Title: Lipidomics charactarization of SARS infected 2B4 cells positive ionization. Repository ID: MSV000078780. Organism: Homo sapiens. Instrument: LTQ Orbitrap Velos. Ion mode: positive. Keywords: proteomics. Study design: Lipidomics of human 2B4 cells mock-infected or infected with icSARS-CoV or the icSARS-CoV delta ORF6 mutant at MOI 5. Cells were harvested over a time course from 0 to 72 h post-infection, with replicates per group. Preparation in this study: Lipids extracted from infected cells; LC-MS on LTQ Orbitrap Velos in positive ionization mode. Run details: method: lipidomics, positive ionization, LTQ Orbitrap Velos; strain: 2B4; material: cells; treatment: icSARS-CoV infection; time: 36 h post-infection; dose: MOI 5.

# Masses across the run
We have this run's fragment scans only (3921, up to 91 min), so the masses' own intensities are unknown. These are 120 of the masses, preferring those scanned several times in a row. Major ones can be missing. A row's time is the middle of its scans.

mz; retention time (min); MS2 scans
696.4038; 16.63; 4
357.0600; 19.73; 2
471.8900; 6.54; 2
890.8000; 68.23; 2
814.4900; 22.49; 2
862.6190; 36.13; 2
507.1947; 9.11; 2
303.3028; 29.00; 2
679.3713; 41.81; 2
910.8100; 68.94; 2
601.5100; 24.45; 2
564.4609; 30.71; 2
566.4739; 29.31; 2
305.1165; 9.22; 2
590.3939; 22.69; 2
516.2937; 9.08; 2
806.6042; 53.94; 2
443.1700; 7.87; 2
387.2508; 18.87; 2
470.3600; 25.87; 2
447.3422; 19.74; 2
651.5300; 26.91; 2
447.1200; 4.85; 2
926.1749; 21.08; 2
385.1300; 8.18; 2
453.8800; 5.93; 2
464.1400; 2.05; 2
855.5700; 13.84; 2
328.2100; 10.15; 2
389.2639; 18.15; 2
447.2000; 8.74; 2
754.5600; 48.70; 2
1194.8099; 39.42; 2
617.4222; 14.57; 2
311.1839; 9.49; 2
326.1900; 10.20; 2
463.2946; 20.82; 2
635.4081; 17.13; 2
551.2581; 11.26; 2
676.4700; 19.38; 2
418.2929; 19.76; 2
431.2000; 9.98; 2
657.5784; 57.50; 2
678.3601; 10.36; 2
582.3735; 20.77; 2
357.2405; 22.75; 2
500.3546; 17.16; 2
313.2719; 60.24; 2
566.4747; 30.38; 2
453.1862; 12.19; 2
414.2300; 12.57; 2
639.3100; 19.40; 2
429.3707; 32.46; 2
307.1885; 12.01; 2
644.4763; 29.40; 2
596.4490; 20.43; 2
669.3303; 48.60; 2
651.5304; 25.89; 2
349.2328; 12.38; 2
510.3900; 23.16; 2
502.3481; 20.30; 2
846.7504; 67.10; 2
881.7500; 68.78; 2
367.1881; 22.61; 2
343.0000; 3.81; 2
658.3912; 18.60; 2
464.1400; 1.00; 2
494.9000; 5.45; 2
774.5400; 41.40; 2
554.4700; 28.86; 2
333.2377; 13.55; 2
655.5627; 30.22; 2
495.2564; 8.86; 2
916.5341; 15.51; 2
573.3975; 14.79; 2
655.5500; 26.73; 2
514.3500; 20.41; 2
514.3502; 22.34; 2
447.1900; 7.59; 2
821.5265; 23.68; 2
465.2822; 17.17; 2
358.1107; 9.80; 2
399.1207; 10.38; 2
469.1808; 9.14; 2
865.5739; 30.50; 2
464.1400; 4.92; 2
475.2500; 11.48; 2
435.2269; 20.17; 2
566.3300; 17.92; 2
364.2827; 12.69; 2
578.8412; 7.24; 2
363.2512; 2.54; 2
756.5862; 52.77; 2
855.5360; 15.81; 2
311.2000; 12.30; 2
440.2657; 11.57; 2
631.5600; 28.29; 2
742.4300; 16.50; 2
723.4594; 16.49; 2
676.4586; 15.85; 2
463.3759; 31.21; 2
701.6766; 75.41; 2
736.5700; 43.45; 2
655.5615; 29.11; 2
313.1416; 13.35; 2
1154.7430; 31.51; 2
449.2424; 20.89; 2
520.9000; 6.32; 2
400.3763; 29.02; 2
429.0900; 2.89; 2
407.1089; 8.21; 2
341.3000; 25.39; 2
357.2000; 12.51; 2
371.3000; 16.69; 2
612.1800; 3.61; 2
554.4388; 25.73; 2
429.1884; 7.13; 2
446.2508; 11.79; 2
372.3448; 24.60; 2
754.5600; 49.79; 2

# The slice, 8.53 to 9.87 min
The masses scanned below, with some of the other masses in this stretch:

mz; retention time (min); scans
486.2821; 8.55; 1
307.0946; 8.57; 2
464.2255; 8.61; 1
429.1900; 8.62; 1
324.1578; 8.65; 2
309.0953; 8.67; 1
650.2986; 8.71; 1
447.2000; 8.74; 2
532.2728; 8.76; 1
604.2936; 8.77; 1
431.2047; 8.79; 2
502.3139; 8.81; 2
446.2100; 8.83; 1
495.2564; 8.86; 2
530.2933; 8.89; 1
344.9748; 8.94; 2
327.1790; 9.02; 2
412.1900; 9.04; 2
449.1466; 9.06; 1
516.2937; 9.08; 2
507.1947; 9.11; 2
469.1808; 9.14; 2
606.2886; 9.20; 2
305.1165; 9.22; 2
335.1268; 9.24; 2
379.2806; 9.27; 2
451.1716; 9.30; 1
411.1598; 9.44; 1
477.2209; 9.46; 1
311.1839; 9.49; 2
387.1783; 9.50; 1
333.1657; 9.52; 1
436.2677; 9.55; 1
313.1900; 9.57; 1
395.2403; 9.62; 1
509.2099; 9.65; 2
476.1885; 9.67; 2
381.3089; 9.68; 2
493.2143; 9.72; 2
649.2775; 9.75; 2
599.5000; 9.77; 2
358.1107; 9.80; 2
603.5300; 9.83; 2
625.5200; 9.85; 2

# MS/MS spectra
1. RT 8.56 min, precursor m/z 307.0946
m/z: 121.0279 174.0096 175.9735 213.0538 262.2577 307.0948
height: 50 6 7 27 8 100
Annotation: C19H15O4+; most likely C19H14O4 as [M+H]+. No structure assigned. Confidence 0.74.
Peak assignments:
- 307.0948 C19H15O4+ (precursor)
- 213.0538 C13H9O3+ loss of C6H6O
- 121.0279 C7H5O2+ loss of C12H10O2
Ranked candidates for C19H14O4 [M+H]+:
- Cc1ccc2occ(C=CC(=O)c3ccccc3O)c(=O)c2c1, p=0.28
- other, p=0.72

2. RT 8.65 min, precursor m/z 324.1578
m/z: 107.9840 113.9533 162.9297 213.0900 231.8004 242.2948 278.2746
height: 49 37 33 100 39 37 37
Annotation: Tentative composition C20H22NO3+.

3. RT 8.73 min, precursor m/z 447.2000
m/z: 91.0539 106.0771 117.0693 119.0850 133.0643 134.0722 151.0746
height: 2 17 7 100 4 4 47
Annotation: C24H31O8+; most likely C24H30O8 as [M+H]+. No structure assigned. Confidence 0.72.
Peak assignments:
- 151.0746 C9H11O2+
- 133.0643 C9H9O+
- 119.0850 C9H11+
- 117.0693 C9H9+
- 106.0771 C8H10+•
Ranked candidates for C24H30O8 [M+H]+:
- COc1ccc(C2OC3COC(c4ccc(C)c(C)c4)OC3C(C(O)CO)O2)cc1OC, p=0.12
- COc1ccc(C2OCC3OC(c4ccc(C)c(C)c4)OC(C(O)CO)C3O2)cc1OC, p=0.09
- other, p=0.79

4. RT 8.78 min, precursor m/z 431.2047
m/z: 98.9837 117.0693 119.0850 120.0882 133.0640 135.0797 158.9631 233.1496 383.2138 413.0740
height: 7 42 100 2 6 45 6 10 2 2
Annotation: Tentative composition C24H31O7+. Confidence 0.63.
Peak assignments:
- 135.0797 C9H11O+
- 133.0640 C9H9O+
- 119.0850 C9H11+
- 117.0693 C9H9+

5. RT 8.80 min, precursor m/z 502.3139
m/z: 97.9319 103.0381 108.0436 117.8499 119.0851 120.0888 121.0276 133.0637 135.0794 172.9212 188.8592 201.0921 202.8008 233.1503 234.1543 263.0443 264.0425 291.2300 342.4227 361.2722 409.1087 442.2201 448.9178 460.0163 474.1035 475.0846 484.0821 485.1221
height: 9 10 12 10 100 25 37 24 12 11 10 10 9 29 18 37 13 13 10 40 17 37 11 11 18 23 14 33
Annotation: By mass alone: 119.0851 C9H11+, 103.0381 C4H7O3+. Formula: undetermined. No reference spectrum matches.

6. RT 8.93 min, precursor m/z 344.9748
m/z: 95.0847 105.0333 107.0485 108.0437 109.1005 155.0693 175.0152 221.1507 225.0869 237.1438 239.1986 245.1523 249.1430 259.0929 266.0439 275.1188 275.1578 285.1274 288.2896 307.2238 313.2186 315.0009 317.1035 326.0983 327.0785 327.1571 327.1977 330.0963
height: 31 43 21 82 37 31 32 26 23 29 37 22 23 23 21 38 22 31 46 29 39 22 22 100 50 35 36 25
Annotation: By mass alone: 109.1005 C8H13+, 108.0437 C6H6NO+, 107.0485 C7H7O+, 95.0847 C7H11+. Formula: undetermined. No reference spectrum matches.

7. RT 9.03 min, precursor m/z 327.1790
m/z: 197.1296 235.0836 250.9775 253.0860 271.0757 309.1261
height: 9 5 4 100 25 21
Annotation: Tentative composition C17H27O6+. This scan alone may not settle the call. Some main peaks are unassigned, so the spectrum may be mixed.

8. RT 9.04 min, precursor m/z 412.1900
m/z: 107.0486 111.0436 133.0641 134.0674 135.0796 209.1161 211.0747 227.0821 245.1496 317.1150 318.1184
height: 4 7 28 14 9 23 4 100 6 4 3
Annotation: By mass alone: 135.0796 C9H11O+, 111.0436 C6H7O2+. Formula: undetermined. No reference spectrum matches.

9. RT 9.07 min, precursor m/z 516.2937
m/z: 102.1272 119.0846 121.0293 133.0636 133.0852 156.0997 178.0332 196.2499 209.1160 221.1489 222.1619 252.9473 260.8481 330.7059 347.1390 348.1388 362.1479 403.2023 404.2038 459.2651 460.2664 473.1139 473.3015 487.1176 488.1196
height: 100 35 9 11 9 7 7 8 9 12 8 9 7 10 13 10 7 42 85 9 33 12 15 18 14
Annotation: By mass alone: 133.0852 C6H13O3+, 119.0846 C9H11+, 102.1272 C6H16N+. Formula: undetermined. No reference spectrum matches.

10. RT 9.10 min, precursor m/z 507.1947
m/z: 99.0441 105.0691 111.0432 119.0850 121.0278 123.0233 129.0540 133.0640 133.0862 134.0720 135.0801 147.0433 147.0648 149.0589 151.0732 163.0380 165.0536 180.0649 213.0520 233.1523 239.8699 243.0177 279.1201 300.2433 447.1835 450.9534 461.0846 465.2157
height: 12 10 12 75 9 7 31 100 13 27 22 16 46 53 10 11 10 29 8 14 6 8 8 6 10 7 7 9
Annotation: By mass alone: 135.0801 C9H11O+, 129.0540 C6H9O3+, 119.0850 C9H11+, 105.0691 C8H9+, 99.0441 C5H7O2+. Ranked ion formulas (unconfirmed): C24H31N2O10+ 0.39. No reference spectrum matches.

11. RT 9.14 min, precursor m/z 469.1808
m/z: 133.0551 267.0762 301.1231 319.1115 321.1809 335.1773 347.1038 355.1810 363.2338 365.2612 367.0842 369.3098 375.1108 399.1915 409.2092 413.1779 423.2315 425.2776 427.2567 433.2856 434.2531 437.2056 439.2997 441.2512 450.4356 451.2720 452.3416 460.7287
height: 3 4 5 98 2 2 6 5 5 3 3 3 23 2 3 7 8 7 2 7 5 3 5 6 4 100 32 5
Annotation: Tentative composition C24H30NaO8+.

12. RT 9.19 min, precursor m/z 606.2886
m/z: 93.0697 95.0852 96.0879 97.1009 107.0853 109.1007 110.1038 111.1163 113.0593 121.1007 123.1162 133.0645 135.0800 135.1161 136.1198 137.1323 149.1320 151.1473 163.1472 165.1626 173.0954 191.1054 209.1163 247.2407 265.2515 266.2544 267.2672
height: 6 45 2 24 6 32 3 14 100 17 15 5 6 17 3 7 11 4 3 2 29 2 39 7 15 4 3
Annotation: C31H44NO11+; most likely C31H40O11 as [M+NH4]+. No structure assigned. Confidence 0.76.
Peak assignments:
- 265.2515 C18H33O+
- 247.2407 C18H31+
- 209.1163 C12H17O3+
- 173.0954 C12H13O+
- 149.1320 C11H17+
- 137.1323 C10H17+
- 135.1161 C10H15+
- 135.0800 C9H11O+
- 133.0645 C9H9O+
- 123.1162 C9H15+
- 121.1007 C9H13+
- 113.0593 C6H9O2+
- 111.1163 C8H15+
- 109.1007 C8H13+
- 107.0853 C8H11+
- 97.1009 C7H13+
- 95.0852 C7H11+
- 93.0697 C7H9+

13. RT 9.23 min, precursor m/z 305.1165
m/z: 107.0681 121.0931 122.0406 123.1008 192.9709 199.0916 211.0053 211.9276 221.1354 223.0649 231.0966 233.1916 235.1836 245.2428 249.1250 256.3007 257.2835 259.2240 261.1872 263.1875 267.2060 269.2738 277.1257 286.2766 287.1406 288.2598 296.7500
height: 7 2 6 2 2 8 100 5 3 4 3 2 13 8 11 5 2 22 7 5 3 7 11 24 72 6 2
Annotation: Tentative composition C20H17O3+. This scan alone may not settle the call. Some main peaks are unassigned, so the spectrum may be mixed.

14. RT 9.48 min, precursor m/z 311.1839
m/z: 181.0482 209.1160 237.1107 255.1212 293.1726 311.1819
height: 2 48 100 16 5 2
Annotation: C17H27O5+; most likely C17H26O5 as [M+H]+. No structure assigned. Confidence 0.83.
Peak assignments:
- 311.1819 C17H27O5+ (precursor)
- 293.1726 C17H25O4+ loss of H2O
- 255.1212 C13H19O5+ loss of C4H8
- 237.1107 C13H17O4+ loss of C4H10O
- 209.1160 C12H17O3+ loss of C5H10O2

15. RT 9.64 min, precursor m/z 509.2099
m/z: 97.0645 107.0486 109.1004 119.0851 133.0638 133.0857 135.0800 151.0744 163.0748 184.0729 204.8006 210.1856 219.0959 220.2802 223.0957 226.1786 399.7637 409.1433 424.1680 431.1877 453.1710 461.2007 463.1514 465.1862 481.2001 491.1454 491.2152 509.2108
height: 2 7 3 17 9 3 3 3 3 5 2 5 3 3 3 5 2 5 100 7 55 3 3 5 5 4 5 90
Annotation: By mass alone: 119.0851 C9H11+, 107.0486 C7H7O+. Formula: undetermined. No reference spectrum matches.

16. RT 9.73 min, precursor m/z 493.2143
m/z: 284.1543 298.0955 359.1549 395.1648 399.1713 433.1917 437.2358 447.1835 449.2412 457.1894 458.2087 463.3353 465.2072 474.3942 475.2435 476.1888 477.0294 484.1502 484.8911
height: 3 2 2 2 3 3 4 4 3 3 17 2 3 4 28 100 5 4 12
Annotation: Tentative composition C24H33N2O9+. This scan alone may not settle the call. Confidence 0.65.
Peak assignments:
- 476.1888 C24H30NO9+ loss of NH3

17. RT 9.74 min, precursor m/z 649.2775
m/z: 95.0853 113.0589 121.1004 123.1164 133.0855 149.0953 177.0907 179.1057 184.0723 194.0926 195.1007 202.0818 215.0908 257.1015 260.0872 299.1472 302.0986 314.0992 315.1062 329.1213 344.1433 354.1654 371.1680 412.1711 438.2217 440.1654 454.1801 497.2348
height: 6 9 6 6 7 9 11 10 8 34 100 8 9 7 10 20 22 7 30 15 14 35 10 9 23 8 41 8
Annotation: By mass alone: 149.0953 C10H13O+, 133.0855 C6H13O3+, 123.1164 C9H15+, 121.1004 C9H13+, 113.0589 C6H9O2+, 95.0853 C7H11+. Ranked ion formulas (unconfirmed): C28H45N2O15+ 0.14. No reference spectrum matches.

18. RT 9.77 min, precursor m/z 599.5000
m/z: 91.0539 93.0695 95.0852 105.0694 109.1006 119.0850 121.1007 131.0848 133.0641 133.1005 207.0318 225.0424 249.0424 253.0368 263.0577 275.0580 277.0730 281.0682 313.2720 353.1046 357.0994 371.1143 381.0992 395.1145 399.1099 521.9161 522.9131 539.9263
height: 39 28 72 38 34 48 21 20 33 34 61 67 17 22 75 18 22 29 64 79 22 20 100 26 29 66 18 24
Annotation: Tentative composition C39H67O4+. Some main peaks are unassigned, so the spectrum may be mixed.

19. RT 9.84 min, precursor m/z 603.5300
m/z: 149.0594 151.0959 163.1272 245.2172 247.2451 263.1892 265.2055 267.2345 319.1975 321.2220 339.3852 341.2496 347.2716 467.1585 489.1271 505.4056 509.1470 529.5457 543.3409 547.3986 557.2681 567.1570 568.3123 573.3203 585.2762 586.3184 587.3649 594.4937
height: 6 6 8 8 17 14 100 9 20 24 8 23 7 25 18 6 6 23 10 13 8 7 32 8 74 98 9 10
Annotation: Ion formula C39H71O4+; adduct and structure open. This scan alone may not settle the call. Some main peaks are unassigned, so the spectrum may be mixed.

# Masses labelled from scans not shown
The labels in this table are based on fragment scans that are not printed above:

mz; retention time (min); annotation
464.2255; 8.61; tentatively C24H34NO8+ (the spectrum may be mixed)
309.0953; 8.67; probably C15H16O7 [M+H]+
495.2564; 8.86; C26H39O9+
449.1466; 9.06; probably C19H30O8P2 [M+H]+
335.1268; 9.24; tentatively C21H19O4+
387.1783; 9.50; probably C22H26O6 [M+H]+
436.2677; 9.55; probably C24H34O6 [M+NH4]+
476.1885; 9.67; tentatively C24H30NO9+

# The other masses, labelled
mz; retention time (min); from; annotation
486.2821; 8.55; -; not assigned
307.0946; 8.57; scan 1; probably C19H14O4 [M+H]+
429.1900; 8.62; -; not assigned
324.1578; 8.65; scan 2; tentatively C20H22NO3+
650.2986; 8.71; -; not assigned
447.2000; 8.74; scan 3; probably C24H30O8 [M+H]+
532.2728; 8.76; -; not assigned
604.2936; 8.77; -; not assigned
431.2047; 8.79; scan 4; tentatively C24H31O7+
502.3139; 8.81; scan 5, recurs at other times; not assigned (perhaps background, or a peak's tail)
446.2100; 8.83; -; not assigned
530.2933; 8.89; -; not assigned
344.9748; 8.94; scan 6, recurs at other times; not assigned (perhaps background, or a peak's tail)
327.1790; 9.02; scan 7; tentatively C17H27O6+ (the spectrum may be mixed)
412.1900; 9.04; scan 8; not assigned
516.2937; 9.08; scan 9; not assigned
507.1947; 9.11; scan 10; not assigned
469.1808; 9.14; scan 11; tentatively C24H30NaO8+
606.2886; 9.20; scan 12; probably C31H40O11 [M+NH4]+
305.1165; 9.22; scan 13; tentatively C20H17O3+ (the spectrum may be mixed)
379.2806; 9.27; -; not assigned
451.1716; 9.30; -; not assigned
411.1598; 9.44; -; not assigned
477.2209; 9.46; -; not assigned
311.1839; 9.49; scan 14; probably C17H26O5 [M+H]+
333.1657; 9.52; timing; probably [M+Na]+ of the molecule that gives 311.1839 (C17H26O5)
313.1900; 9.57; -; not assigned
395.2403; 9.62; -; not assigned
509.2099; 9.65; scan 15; not assigned
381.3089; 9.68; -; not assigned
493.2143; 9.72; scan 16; tentatively C24H33N2O9+
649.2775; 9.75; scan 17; not assigned
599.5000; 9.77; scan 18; tentatively C39H67O4+ (the spectrum may be mixed)
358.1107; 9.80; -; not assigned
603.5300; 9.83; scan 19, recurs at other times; probably C39H71O4+ (the spectrum may be mixed) (perhaps background, or a peak's tail)
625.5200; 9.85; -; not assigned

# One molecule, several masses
- At 9.49 min, 2 masses probably come from one molecule, C17H26O5: 311.1839 [M+H]+ and 333.1657 [M+Na]+.